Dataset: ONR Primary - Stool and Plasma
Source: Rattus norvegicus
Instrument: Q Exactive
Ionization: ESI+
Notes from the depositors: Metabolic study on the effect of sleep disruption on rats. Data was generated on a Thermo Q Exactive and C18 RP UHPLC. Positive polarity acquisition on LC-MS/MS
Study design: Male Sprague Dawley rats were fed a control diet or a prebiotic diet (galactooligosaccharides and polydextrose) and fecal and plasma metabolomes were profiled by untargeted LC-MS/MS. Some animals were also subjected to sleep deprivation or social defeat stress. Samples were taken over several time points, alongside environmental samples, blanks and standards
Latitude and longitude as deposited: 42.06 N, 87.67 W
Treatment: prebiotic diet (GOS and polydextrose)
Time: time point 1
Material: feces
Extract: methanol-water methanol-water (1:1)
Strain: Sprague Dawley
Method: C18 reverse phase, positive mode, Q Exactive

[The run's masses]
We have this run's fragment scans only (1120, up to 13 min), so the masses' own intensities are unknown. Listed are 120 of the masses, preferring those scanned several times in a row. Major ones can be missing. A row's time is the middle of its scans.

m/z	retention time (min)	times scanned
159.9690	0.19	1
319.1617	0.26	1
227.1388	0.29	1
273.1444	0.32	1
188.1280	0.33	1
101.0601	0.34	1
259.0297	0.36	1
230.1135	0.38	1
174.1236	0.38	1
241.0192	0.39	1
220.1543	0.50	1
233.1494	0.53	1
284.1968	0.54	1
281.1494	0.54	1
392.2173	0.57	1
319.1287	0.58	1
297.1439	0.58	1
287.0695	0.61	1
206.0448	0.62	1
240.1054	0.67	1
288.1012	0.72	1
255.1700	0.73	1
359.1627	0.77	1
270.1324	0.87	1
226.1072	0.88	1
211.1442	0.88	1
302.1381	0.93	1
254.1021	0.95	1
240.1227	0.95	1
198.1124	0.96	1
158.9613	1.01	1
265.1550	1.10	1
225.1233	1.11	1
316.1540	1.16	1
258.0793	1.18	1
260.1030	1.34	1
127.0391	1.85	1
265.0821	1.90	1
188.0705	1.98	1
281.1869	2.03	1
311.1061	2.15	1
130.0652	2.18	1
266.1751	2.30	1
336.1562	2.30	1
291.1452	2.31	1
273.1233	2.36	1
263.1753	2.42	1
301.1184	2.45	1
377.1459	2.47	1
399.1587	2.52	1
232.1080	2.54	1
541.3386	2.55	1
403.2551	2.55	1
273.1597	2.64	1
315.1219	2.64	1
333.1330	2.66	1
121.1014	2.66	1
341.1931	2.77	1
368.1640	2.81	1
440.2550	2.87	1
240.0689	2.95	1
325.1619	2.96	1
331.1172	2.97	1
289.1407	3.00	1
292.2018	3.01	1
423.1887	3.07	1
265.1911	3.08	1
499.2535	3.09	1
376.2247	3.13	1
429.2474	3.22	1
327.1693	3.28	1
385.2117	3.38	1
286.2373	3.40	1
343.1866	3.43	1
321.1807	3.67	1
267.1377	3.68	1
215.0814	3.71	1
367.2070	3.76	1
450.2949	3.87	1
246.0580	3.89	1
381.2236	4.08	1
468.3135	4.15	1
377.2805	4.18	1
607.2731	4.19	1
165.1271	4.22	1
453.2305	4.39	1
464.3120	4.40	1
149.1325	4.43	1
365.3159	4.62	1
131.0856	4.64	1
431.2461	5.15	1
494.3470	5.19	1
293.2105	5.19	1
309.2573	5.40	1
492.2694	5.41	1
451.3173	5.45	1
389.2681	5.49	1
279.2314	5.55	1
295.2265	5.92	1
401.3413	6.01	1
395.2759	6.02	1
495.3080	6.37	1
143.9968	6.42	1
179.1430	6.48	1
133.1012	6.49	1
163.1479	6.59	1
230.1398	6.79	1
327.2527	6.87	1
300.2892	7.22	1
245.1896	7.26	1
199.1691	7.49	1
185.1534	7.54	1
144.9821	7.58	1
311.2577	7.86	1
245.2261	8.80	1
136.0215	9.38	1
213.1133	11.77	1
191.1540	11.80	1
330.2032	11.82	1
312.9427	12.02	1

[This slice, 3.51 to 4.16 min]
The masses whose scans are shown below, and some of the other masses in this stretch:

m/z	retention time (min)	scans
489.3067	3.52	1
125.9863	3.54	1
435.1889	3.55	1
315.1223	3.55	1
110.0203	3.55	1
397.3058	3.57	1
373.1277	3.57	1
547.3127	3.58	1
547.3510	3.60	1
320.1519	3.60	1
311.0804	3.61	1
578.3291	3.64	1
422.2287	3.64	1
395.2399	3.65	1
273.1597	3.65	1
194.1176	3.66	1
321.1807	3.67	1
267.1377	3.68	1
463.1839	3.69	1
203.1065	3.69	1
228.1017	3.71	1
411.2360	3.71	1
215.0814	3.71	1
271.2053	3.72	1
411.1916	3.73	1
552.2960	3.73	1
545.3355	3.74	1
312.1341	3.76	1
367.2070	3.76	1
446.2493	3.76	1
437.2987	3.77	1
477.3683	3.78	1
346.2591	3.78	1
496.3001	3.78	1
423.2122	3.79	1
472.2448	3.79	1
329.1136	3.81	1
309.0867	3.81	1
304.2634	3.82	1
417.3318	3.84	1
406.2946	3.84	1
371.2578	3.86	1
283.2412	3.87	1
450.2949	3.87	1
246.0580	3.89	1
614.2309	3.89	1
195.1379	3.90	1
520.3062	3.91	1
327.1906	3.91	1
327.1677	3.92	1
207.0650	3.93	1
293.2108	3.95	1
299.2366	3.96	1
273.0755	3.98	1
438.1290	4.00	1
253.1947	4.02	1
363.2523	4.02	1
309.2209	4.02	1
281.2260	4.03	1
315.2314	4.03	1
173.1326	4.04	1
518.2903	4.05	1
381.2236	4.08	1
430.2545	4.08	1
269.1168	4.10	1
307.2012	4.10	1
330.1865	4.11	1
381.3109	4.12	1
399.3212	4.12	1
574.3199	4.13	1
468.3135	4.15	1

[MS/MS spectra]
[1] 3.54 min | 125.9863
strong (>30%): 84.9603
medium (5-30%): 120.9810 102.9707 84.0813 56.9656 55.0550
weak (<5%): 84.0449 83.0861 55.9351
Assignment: Probably not a sample metabolite as such: calcium adduct ion, CaC3H4NO2+. (p = 0.65)

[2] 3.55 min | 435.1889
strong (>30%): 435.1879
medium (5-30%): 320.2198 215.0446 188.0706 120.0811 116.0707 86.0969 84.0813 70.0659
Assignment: C23H28N2NaO5+; most likely C23H28N2O5 as [M+Na]+. No structure assigned. Another ion of the same compound would help confirm this. (p = 0.82).
Annotated peaks:
- m/z 70.0659 C4H8N+
- m/z 84.0813 C5H10N+
- m/z 86.0969 C5H12N+
- m/z 116.0707 C5H10NO2+
- m/z 120.0811 C8H10N+
- m/z 188.0706 C11H10NO2+
- m/z 215.0446 C11H7N2O3+
- m/z 435.1879 C23H28N2NaO5+ (precursor)

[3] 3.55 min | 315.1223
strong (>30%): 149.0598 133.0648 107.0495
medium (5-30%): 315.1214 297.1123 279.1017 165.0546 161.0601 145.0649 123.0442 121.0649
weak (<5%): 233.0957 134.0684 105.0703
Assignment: C18H19O5+; most likely C18H18O5 as [M+H]+. No structure assigned. (p = 0.98). Class: Furanoid lignans.
Annotated peaks:
- m/z 105.0703 C8H9+
- m/z 107.0495 C7H7O+
- m/z 121.0649 C8H9O+ (loss of C10H10O4)
- m/z 123.0442 C7H7O2+ (loss of C11H12O3)
- m/z 133.0648 C9H9O+ (loss of C9H10O4)
- m/z 145.0649 C10H9O+ (loss of C8H10O4)
- m/z 149.0598 C9H9O2+ (loss of C9H10O3)
- m/z 161.0601 C10H9O2+ (loss of C8H10O3)
- m/z 165.0546 C9H9O3+ (loss of C9H10O2)
- m/z 279.1017 C18H15O3+ (loss of 2 H2O)
- m/z 297.1123 C18H17O4+ (loss of H2O)
- m/z 315.1214 C18H19O5+ (precursor)
Candidates for C18H18O5 [M+H]+, with the chance of each:
- 5-Hydroxyenterolactone, O=C1OCC(Cc2cccc(O)c2)C1Cc1cc(O)cc(O)c1 26%
- 4'-Hydroxyenterolactone, O=C1OCC(Cc2ccc(O)c(O)c2)C1Cc1cccc(O)c1 10%
- 4-Hydroxyenterolactone, O=C1OCC(Cc2cccc(O)c2)C1Cc1ccc(O)c(O)c1 8%
- 6'-Hydroxyenterolactone, O=C1OCC(Cc2cc(O)ccc2O)C1Cc1cccc(O)c1 4%
- 6-Hydroxyenterolactone, O=C1OCC(Cc2cccc(O)c2)C1Cc1cc(O)ccc1O 4%
- other 48%

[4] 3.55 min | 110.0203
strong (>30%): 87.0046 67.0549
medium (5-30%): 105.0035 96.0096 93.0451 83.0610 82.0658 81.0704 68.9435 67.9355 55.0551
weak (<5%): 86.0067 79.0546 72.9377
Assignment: Likely inorganic or metal-containing ion. This scan alone may not settle the call. (p = 0.90)

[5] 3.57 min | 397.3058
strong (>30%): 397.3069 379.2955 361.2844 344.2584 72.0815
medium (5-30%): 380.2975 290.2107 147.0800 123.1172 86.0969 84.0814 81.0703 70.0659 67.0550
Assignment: C22H41N2O4+; most likely C22H40N2O4 as [M+H]+. No structure assigned. (p = 0.94).
Annotated peaks:
- m/z 67.0550 C5H7+
- m/z 70.0659 C4H8N+
- m/z 72.0815 C4H10N+
- m/z 81.0703 C6H9+
- m/z 84.0814 C5H10N+
- m/z 86.0969 C5H12N+
- m/z 123.1172 C9H15+
- m/z 147.0800 C10H11O+
- m/z 344.2584 C22H34NO2+ (loss of 2 H2O + NH3)
- m/z 361.2844 C22H37N2O2+ (loss of 2 H2O)
- m/z 379.2955 C22H39N2O3+ (loss of H2O)
- m/z 397.3069 C22H41N2O4+ (precursor)

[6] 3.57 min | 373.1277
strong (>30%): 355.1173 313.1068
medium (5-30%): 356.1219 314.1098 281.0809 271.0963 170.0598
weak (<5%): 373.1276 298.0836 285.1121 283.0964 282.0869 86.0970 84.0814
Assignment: C20H21O7+; most likely C20H20O7 as [M+H]+. No structure assigned. (p = 0.87).
Annotated peaks:
- m/z 271.0963 C16H15O4+ (loss of C4H6O3)
- m/z 281.0809 C17H13O4+ (loss of C3H8O3)
- m/z 285.1121 C17H17O4+ (loss of C3H4O3)
- m/z 313.1068 C18H17O5+ (loss of C2H4O2)
- m/z 355.1173 C20H19O6+ (loss of H2O)
- m/z 373.1276 C20H21O7+ (precursor)

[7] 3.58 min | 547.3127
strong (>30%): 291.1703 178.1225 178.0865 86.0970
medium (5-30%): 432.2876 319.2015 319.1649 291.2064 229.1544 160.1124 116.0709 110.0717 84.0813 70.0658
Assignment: C28H43N4O7+; most likely C28H42N4O7 as [M+H]+. No structure assigned. (p = 0.91).
Annotated peaks:
- m/z 70.0658 C4H8N+
- m/z 84.0813 C5H10N+
- m/z 86.0970 C5H12N+
- m/z 110.0717 C5H8N3+
- m/z 116.0709 C5H10NO2+
- m/z 160.1124 C11H14N+
- m/z 178.0865 C10H12NO2+
- m/z 178.1225 C11H16NO+
- m/z 229.1544 C11H21N2O3+
- m/z 291.1703 C16H23N2O3+
- m/z 291.2064 C17H27N2O2+
- m/z 319.1649 C17H23N2O4+
- m/z 319.2015 C18H27N2O3+
- m/z 432.2876 C24H38N3O4+ (loss of C4H5NO3)

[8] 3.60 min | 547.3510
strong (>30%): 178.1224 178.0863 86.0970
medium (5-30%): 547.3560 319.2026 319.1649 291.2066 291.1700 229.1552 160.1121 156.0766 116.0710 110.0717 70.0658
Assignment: Fragments with one fitting formula: 160.1121 C11H14N+, 156.0766 C6H10N3O2+, 116.0710 C5H10NO2+, 110.0717 C5H8N3+, 86.0970 C5H12N+, 70.0658 C4H8N+. Commonly read as 86.0970 (leucine or isoleucine immonium), though other structures fit.

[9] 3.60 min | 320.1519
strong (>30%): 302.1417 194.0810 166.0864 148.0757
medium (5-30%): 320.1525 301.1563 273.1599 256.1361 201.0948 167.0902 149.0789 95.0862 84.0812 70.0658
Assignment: Best ion formula, uncertain: C14H26NO5S+. (p = 0.50).
Annotated peaks:
- m/z 70.0658 C4H8N+
- m/z 84.0812 C5H10N+
- m/z 95.0862 C7H11+
- m/z 148.0757 C9H10NO+
- m/z 166.0864 C9H12NO2+
- m/z 201.0948 C10H17O2S+ (loss of C4H9NO3)
- m/z 256.1361 C13H22NO2S+ (loss of CH2O2 + H2O)
- m/z 302.1417 C14H24NO4S+ (loss of H2O)
- m/z 320.1525 C14H26NO5S+ (precursor)

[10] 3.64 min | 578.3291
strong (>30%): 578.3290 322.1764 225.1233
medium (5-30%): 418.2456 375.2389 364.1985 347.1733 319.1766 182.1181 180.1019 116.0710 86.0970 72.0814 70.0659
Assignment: Fragments with one fitting formula: 116.0710 C5H10NO2+, 86.0970 C5H12N+, 72.0814 C4H10N+, 70.0659 C4H8N+. Commonly read as 70.0659 (proline immonium), though other structures fit.

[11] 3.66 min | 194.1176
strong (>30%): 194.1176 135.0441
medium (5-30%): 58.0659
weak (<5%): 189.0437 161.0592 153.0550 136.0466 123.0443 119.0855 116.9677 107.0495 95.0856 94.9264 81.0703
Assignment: [M]+ of C11H16NO2; best candidate, uncertain: (4-carboxyphenyl)methyl-trimethylazanium, C[N+](C)(C)Cc1ccc(C(=O)O)cc1. (p = 0.56).
Annotated peaks:
- m/z 58.0659 C3H8N+ (loss of C8H8O2)
- m/z 81.0703 C6H9+ (loss of C5H7NO2)
- m/z 107.0495 C7H7O+ (loss of C4H9NO)
- m/z 135.0441 C8H7O2+ (loss of C3H9N)
- m/z 194.1176 C11H16NO2+ (precursor)
Candidates for C11H16NO2 [M]+, with the chance of each:
- (4-carboxyphenyl)methyl-trimethylazanium, C[N+](C)(C)Cc1ccc(C(=O)O)cc1 56%
- (3-carboxyphenyl)methyl-trimethylazanium, C[N+](C)(C)Cc1cccc(C(=O)O)c1 6%
- other 38%

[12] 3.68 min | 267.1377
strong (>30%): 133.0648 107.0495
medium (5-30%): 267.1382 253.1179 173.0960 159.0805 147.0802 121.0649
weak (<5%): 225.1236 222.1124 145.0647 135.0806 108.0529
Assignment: C18H19O2+; most likely C18H18O2 as [M+H]+. No structure assigned. (p = 0.78).
Annotated peaks:
- m/z 107.0495 C7H7O+ (loss of C11H12O)
- m/z 121.0649 C8H9O+ (loss of C10H10O)
- m/z 133.0648 C9H9O+ (loss of C9H10O)
- m/z 147.0802 C10H11O+ (loss of C8H8O)
- m/z 159.0805 C11H11O+ (loss of C7H8O)
- m/z 173.0960 C12H13O+ (loss of C6H6O)
- m/z 267.1382 C18H19O2+ (precursor)
Candidates for C18H18O2 [M+H]+, with the chance of each:
- 4b,5,6,10b,11,12-hexahydrochrysene-2,8-diol, Oc1ccc2c(c1)CCC1c3ccc(O)cc3CCC21 8%
- Oc1ccc2c(c1)CCC1(C2)Cc2ccc(O)cc2C1 5%
- Oc1ccc2c(c1)CC1(CC2)Cc2ccc(O)cc2C1 4%
- other 83%

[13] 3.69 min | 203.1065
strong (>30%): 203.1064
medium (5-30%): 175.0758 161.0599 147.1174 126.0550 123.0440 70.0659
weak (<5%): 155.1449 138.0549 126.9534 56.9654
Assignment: Losses from the precursor: C2H4 to 175.0758, C3H6 to 161.0599. Fragments with one fitting formula: 147.1174 C11H15+, 123.0440 C7H7O2+, 70.0659 C4H8N+. Commonly read as 70.0659 (proline immonium), though other structures fit.

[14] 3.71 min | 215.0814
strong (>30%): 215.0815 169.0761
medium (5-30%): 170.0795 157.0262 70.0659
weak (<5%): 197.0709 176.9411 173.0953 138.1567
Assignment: C12H11N2O2+; most likely C12H10N2O2 as [M+H]+. No structure assigned. (p = 0.84).
Annotated peaks:
- m/z 169.0761 C11H9N2+ (loss of CH2O2)
- m/z 215.0815 C12H11N2O2+ (precursor)
Candidates for C12H10N2O2 [M+H]+, with the chance of each:
- 4,9-dihydro-3H-pyrido[3,4-b]indole-3-carboxylic acid, O=C(O)C1Cc2c([nH]c3ccccc23)C=N1 48%
- other 52%

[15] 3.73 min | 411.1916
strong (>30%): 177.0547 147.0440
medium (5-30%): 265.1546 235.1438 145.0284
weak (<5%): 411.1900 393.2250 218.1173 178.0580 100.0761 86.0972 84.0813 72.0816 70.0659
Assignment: [M+H]+ of C23H26N2O5, probably COc1cc(C=CC(=O)NCCCCNC(=O)C=Cc2ccc(O)cc2)ccc1O. (p = 0.72). Class: Cinnamic acids and derivatives.
Annotated peaks:
- m/z 72.0816 C4H10N+
- m/z 145.0284 C9H5O2+
- m/z 147.0440 C9H7O2+ coumaroyl acylium
- m/z 177.0547 C10H9O3+ feruloyl acylium
- m/z 218.1173 C13H16NO2+ (piece *CCCCNC(=O)C=Cc1ccc(O)cc1)
- m/z 235.1438 C13H19N2O2+ (piece *NCCCCNC(=O)C=Cc1ccc(O)cc1)
- m/z 265.1546 C14H21N2O3+ (loss of C9H6O2)
- m/z 411.1900 C23H27N2O5+ (precursor)
Candidates for C23H26N2O5 [M+H]+, with the chance of each:
- COc1cc(C=CC(=O)NCCCCNC(=O)C=Cc2ccc(O)cc2)ccc1O 72%
- Coumaroyl feruloylputrescine, COc1cc(C=CC(=O)N(CCCCN)C(=O)C=Cc2ccc(O)cc2)ccc1O 4%
- other 24%

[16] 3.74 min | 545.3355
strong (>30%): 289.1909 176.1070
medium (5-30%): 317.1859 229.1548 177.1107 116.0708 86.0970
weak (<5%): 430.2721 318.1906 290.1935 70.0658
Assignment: C29H45N4O6+; most likely C29H44N4O6 as [M+H]+. No structure assigned. (p = 0.79).
Annotated peaks:
- m/z 70.0658 C4H8N+
- m/z 86.0970 C5H12N+
- m/z 116.0708 C5H10NO2+
- m/z 176.1070 C11H14NO+
- m/z 229.1548 C11H21N2O3+
- m/z 289.1909 C17H25N2O2+
- m/z 317.1859 C18H25N2O3+

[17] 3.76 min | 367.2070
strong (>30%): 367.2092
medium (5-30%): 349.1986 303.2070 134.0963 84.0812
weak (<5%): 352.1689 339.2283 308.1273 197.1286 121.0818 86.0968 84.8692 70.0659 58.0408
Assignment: Losses from the precursor: H2O to 349.1986. Ranked ion formulas (unconfirmed): C15H31N2O8+, score 0.66. Top candidate: [M+H]+ of C15H30N2O8. If C15H31N2O8+: fragment formulas: 349.1986 C15H29N2O7+, 197.1286 C10H17N2O2+, 134.0963 C9H12N+, 86.0968 C5H12N+, 84.0812 C5H10N+, 70.0659 C4H8N+.

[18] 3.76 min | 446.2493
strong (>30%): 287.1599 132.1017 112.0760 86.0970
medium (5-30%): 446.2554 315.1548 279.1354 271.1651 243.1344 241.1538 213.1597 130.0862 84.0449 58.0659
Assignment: C20H36N3O8+; most likely C20H35N3O8 as [M+H]+. No structure assigned. (p = 0.74).
Annotated peaks:
- m/z 58.0659 C3H8N+
- m/z 84.0449 C4H6NO+
- m/z 86.0970 C5H12N+
- m/z 112.0760 C6H10NO+
- m/z 130.0862 C6H12NO2+
- m/z 132.1017 C6H14NO2+
- m/z 213.1597 C11H21N2O2+
- m/z 243.1344 C11H19N2O4+
- m/z 271.1651 C13H23N2O4+ (loss of C7H13NO4)
- m/z 287.1599 C13H23N2O5+ (loss of C7H13NO3)
- m/z 315.1548 C14H23N2O6+ (loss of C6H13NO2)
- m/z 446.2554 C20H36N3O8+ (precursor)

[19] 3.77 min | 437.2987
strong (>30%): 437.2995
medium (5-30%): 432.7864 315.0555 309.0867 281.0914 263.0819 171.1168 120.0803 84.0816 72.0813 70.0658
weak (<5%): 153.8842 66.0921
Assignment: Best ion formula, uncertain: C22H42N2NaO5+. Another ion of the same compound would help confirm this.

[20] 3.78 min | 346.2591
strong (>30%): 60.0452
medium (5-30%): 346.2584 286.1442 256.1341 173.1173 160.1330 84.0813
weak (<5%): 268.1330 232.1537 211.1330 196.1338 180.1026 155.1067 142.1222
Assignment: Ranked ion formulas (unconfirmed): C18H36NO5+, score 0.63. If C18H36NO5+: fragments: 180.1026 C10H14NO2+, 173.1173 C9H17O3+, 160.1330 C8H18NO2+, 155.1067 C9H15O2+, 84.0813 C5H10N+, 60.0452 C2H6NO+.

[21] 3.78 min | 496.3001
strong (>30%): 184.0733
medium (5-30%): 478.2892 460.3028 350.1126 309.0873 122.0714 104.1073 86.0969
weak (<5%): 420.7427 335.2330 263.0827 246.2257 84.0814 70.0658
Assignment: Probably PC 15:0, C23H46NO8P, as [M+H]+. (p = 0.78).
Annotated peaks:
- m/z 84.0814 C5H10N+
- m/z 86.0969 C5H12N+
- m/z 104.1073 C5H14NO+
- m/z 184.0733 C5H15NO4P+
- m/z 263.0827 C14H16O3P+

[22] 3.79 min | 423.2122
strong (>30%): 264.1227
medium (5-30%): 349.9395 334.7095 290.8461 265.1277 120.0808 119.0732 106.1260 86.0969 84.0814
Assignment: C21H31N2O7+; most likely C21H30N2O7 as [M+H]+. No structure assigned. (p = 0.93). Class: Carboxylic acids and derivatives.
Annotated peaks:
- m/z 84.0814 C5H10N+
- m/z 86.0969 C5H12N+
- m/z 120.0808 C8H10N+
- m/z 264.1227 C14H18NO4+ (loss of C7H13NO3)
Candidates for C21H30N2O7 [M+H]+, with the chance of each:
- CC(C)CC(NC(=O)C(Cc1ccccc1)NC(CCCC(=O)O)C(=O)O)C(=O)O (in silico) 10%
- CCC(C)C(NC(=O)C(Cc1ccccc1)NC(CCCC(=O)O)C(=O)O)C(=O)O (in silico) 4%
- other 86%

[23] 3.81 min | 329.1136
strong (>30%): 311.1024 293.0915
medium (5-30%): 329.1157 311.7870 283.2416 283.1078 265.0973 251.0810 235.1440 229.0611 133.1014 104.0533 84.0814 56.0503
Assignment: C17H17N2O5+; most likely C17H16N2O5 as [M+H]+. No structure assigned. (p = 0.92). Class: Harmala alkaloids.
Annotated peaks:
- m/z 56.0503 C3H6N+
- m/z 84.0814 C5H10N+
- m/z 133.1014 C10H13+ (loss of C7H4N2O5)
- m/z 229.0611 C12H9N2O3+ (loss of C5H8O2)
- m/z 251.0810 C15H11N2O2+ (loss of C2H6O3)
- m/z 265.0973 C16H13N2O2+ (loss of CH2O2 + H2O)
- m/z 283.1078 C16H15N2O3+ (loss of CH2O2)
- m/z 293.0915 C17H13N2O3+ (loss of 2 H2O)
- m/z 311.1024 C17H15N2O4+ (loss of H2O)
- m/z 329.1157 C17H17N2O5+ (precursor)
Candidates for C17H16N2O5 [M+H]+, with the chance of each:
- O=C(O)c1cc2c([nH]c3ccccc32)c(C(=O)CCC(O)CO)n1 (in silico) 17%
- other 83%

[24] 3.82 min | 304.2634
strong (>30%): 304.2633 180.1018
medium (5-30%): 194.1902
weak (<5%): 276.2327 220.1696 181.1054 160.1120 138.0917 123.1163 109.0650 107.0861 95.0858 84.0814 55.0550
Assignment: Best ion formula, uncertain: C20H34NO+. This scan alone may not settle the call.

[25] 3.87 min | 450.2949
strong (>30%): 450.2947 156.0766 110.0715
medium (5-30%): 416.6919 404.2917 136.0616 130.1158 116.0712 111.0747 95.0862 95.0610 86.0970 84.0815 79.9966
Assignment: C24H40N3O5+; most likely C24H39N3O5 as [M+H]+. No structure assigned. (p = 0.71). Class: Carboxylic acids and derivatives. This scan alone may not settle the call.
Annotated peaks:
- m/z 84.0815 C5H10N+
- m/z 86.0970 C5H12N+
- m/z 95.0610 C5H7N2+
- m/z 95.0862 C7H11+
- m/z 110.0715 C5H8N3+
- m/z 116.0712 C5H10NO2+
- m/z 136.0616 C4H10NO4+
- m/z 156.0766 C6H10N3O2+
- m/z 404.2917 C23H38N3O3+ (loss of CH2O2)
- m/z 450.2947 C24H40N3O5+ (precursor)

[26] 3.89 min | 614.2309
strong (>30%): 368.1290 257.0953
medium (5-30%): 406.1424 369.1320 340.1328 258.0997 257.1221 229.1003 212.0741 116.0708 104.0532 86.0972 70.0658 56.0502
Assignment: Fragments with one fitting formula: 116.0708 C5H10NO2+, 86.0972 C5H12N+, 70.0658 C4H8N+, 56.0502 C3H6N+. Ranked ion formulas (unconfirmed): C34H36N3O6S+, score 0.09.

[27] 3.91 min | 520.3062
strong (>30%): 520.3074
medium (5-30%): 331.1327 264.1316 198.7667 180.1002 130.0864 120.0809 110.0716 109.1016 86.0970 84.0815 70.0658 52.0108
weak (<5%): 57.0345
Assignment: Best ion formula, uncertain: C27H47NNaO5S+. This scan alone may not settle the call. (p = 0.82).
Annotated peaks:
- m/z 57.0345 C3H5O+
- m/z 70.0658 C4H8N+
- m/z 84.0815 C5H10N+
- m/z 86.0970 C5H12N+
- m/z 109.1016 C8H13+
- m/z 120.0809 C8H10N+
- m/z 130.0864 C6H12NO2+
- m/z 180.1002 C8H15NNaO2+
- m/z 520.3074 C27H47NNaO5S+ (precursor)

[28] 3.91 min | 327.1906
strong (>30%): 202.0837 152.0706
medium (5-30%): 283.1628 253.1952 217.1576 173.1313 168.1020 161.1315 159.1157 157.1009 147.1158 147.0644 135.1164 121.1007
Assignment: Fragments with one fitting formula: 157.1009 C12H13+, 152.0706 C8H10NO2+, 135.1164 C10H15+, 121.1007 C9H13+. Ranked ion formulas (unconfirmed): C16H27N2O5+, score 0.20.

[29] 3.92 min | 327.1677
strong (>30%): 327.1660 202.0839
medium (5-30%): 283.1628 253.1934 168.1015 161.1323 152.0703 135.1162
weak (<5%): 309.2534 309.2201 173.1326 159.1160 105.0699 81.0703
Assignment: Fragments with one fitting formula: 173.1326 C13H17+, 161.1323 C12H17+, 105.0699 C8H9+, 81.0703 C6H9+.

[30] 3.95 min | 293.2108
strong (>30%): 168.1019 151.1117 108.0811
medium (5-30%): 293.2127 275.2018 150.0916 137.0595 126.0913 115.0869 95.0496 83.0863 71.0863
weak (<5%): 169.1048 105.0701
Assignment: Ion formula C18H29O3+; adduct and structure open. Some main peaks are unassigned, so the spectrum may be mixed.

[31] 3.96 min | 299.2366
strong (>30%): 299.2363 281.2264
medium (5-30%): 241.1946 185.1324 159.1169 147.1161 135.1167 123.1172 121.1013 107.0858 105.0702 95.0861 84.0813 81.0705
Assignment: Losses from the precursor: H2O to 281.2264. Fragments with one fitting formula: 159.1169 C12H15+, 135.1167 C10H15+, 123.1172 C9H15+, 121.1013 C9H13+, 107.0858 C8H11+, 105.0702 C8H9+, 95.0861 C7H11+, 84.0813 C5H10N+, 81.0705 C6H9+. Commonly read as 84.0813 (lysine or pipecolate immonium), though other structures fit.

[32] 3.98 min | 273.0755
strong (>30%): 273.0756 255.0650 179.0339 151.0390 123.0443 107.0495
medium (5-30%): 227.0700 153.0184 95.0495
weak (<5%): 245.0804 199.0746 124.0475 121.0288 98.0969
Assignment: [M+H]+ of C15H12O5; best candidate, uncertain: BIDD:ER0071, O=C1c2c(O)cc(O)cc2OCC1c1ccc(O)cc1. (p = 0.53). Class: Isoflavonoids.
Annotated peaks:
- m/z 95.0495 C6H7O+ (loss of C9H6O4)
- m/z 107.0495 C7H7O+ (loss of C8H6O4)
- m/z 123.0443 C7H7O2+ (loss of C8H6O3)
- m/z 151.0390 C8H7O3+ (loss of C7H6O2)
- m/z 153.0184 C7H5O4+ (loss of C8H8O)
- m/z 179.0339 C9H7O4+ (loss of C6H6O)
- m/z 227.0700 C14H11O3+ (loss of CH2O2)
- m/z 255.0650 C15H11O4+ (loss of H2O)
- m/z 273.0756 C15H13O5+ (precursor)
Candidates for C15H12O5 [M+H]+, with the chance of each:
- BIDD:ER0071, O=C1c2c(O)cc(O)cc2OCC1c1ccc(O)cc1 53%
- 6-Hydroxydihydrodaidzein, O=C1c2cc(O)c(O)cc2OCC1c1ccc(O)cc1 18%
- 8-Hydroxydihydrodaidzein, O=C1c2ccc(O)c(O)c2OCC1c1ccc(O)cc1 5%
- 7,8-dihydroxy-3-(4-hydroxyphenyl)-3,4-dihydrochromen-2-one, O=C1Oc2c(ccc(O)c2O)CC1c1ccc(O)cc1 4%
- other 20%

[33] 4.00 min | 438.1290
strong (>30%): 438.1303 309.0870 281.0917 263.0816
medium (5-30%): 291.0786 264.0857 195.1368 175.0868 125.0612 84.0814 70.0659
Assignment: C22H20N3O7+; most likely C22H19N3O7 as [M+H]+. No structure assigned. (p = 0.93). Class: Carboxylic acids and derivatives.
Annotated peaks:
- m/z 70.0659 C4H8N+
- m/z 84.0814 C5H10N+
- m/z 175.0868 C10H11N2O+
- m/z 263.0816 C16H11N2O2+ (loss of C6H9NO5)
- m/z 281.0917 C16H13N2O3+ (loss of C6H7NO4)
- m/z 309.0870 C17H13N2O4+ (loss of C5H7NO3)
- m/z 438.1303 C22H20N3O7+ (precursor)
Candidates for C22H19N3O7 [M+H]+, with the chance of each:
- O=C(O)CCC(NC(=O)c1cc2c([nH]c3ccccc32)c(-c2ccc(CO)o2)n1)C(=O)O (in silico) 21%
- other 79%

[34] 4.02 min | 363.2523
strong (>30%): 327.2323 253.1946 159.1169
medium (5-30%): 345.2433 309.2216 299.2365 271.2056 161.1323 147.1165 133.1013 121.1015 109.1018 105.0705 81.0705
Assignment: Ion formula C22H35O4+; adduct and structure open. (p = 1.00). Class: Steroids and steroid derivatives.
Annotated peaks:
- m/z 81.0705 C6H9+
- m/z 105.0705 C8H9+
- m/z 109.1018 C8H13+
- m/z 121.1015 C9H13+
- m/z 133.1013 C10H13+
- m/z 147.1165 C11H15+
- m/z 159.1169 C12H15+
- m/z 161.1323 C12H17+
- m/z 253.1946 C19H25+
- m/z 271.2056 C19H27O+ (loss of C3H8O3)
- m/z 299.2365 C21H31O+ (loss of CH2O2 + H2O)
- m/z 309.2216 C22H29O+ (loss of 3 H2O)
- m/z 327.2323 C22H31O2+ (loss of 2 H2O)
- m/z 345.2433 C22H33O3+ (loss of H2O)

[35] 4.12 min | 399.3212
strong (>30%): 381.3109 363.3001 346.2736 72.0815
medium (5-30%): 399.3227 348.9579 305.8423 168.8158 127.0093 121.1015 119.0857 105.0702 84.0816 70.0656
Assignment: Best ion formula, uncertain: C22H43N2O4+. (p = 0.65).
Annotated peaks:
- m/z 70.0656 C4H8N+
- m/z 72.0815 C4H10N+
- m/z 84.0816 C5H10N+
- m/z 105.0702 C8H9+
- m/z 119.0857 C9H11+
- m/z 121.1015 C9H13+
- m/z 346.2736 C22H36NO2+ (loss of 2 H2O + NH3)
- m/z 363.3001 C22H39N2O2+ (loss of 2 H2O)
- m/z 381.3109 C22H41N2O3+ (loss of H2O)
- m/z 399.3227 C22H43N2O4+ (precursor)

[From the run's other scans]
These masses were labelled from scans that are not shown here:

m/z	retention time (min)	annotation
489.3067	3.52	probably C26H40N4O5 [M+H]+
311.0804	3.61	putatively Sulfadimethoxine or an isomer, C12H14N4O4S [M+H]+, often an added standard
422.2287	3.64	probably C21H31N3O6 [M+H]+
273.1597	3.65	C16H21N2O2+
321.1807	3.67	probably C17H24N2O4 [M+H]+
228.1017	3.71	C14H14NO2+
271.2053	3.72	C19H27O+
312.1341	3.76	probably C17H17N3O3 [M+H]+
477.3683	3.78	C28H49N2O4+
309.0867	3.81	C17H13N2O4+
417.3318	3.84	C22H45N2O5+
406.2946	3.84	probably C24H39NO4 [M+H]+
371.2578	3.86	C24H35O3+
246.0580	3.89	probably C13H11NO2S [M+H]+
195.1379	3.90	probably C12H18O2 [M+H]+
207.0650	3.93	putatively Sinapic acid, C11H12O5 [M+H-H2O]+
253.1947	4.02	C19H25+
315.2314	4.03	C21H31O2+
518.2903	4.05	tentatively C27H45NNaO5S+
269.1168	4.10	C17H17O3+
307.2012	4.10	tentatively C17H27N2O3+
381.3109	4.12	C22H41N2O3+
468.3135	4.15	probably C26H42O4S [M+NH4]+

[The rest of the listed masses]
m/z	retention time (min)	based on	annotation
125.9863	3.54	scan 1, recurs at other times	probably a calcium adduct ion (perhaps background, or a peak's tail)
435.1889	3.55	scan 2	probably C23H28N2O5 [M+Na]+
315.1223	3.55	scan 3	probably C18H18O5 [M+H]+
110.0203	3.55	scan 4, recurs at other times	probably an inorganic or metal-containing ion (perhaps background, or a peak's tail)
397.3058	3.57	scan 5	probably C22H40N2O4 [M+H]+
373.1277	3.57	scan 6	probably C20H20O7 [M+H]+
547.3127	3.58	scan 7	probably C28H42N4O7 [M+H]+
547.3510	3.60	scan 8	unknown
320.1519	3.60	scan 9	tentatively C14H26NO5S+
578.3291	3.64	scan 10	unknown
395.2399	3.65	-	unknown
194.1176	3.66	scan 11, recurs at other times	tentatively (4-carboxyphenyl)methyl-trimethylazanium, C11H16NO2 [M]+, usually a lab contaminant (perhaps background, or a peak's tail)
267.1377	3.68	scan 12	probably C18H18O2 [M+H]+
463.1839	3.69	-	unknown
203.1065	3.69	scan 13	unknown
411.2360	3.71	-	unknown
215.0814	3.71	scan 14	probably C12H10N2O2 [M+H]+
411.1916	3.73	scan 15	likely COc1cc(C=CC(=O)NCCCCNC(=O)C=Cc2ccc(O)cc2)ccc1O, C23H26N2O5 [M+H]+
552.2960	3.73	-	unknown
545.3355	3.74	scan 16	probably C29H44N4O6 [M+H]+
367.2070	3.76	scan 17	unknown
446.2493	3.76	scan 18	probably C20H35N3O8 [M+H]+
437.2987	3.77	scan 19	tentatively C22H42N2NaO5+
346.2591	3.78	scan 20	unknown
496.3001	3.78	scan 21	likely PC 15:0, C23H46NO8P [M+H]+
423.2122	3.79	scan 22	probably C21H30N2O7 [M+H]+
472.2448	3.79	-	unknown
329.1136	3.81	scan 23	probably C17H16N2O5 [M+H]+
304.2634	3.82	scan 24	tentatively C20H34NO+
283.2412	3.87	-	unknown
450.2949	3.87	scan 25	probably C24H39N3O5 [M+H]+
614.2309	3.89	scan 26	unknown
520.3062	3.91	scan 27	tentatively C27H47NNaO5S+
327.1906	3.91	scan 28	unknown
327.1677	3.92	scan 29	unknown
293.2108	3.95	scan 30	probably C18H29O3+ (the spectrum may be mixed)
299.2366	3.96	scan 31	unknown
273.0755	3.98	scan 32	tentatively BIDD:ER0071, C15H12O5 [M+H]+
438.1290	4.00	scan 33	probably C22H19N3O7 [M+H]+
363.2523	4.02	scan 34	C22H35O4+
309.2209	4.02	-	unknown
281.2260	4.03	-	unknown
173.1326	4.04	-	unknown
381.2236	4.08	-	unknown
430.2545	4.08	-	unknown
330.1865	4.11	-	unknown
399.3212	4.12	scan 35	tentatively C22H43N2O4+
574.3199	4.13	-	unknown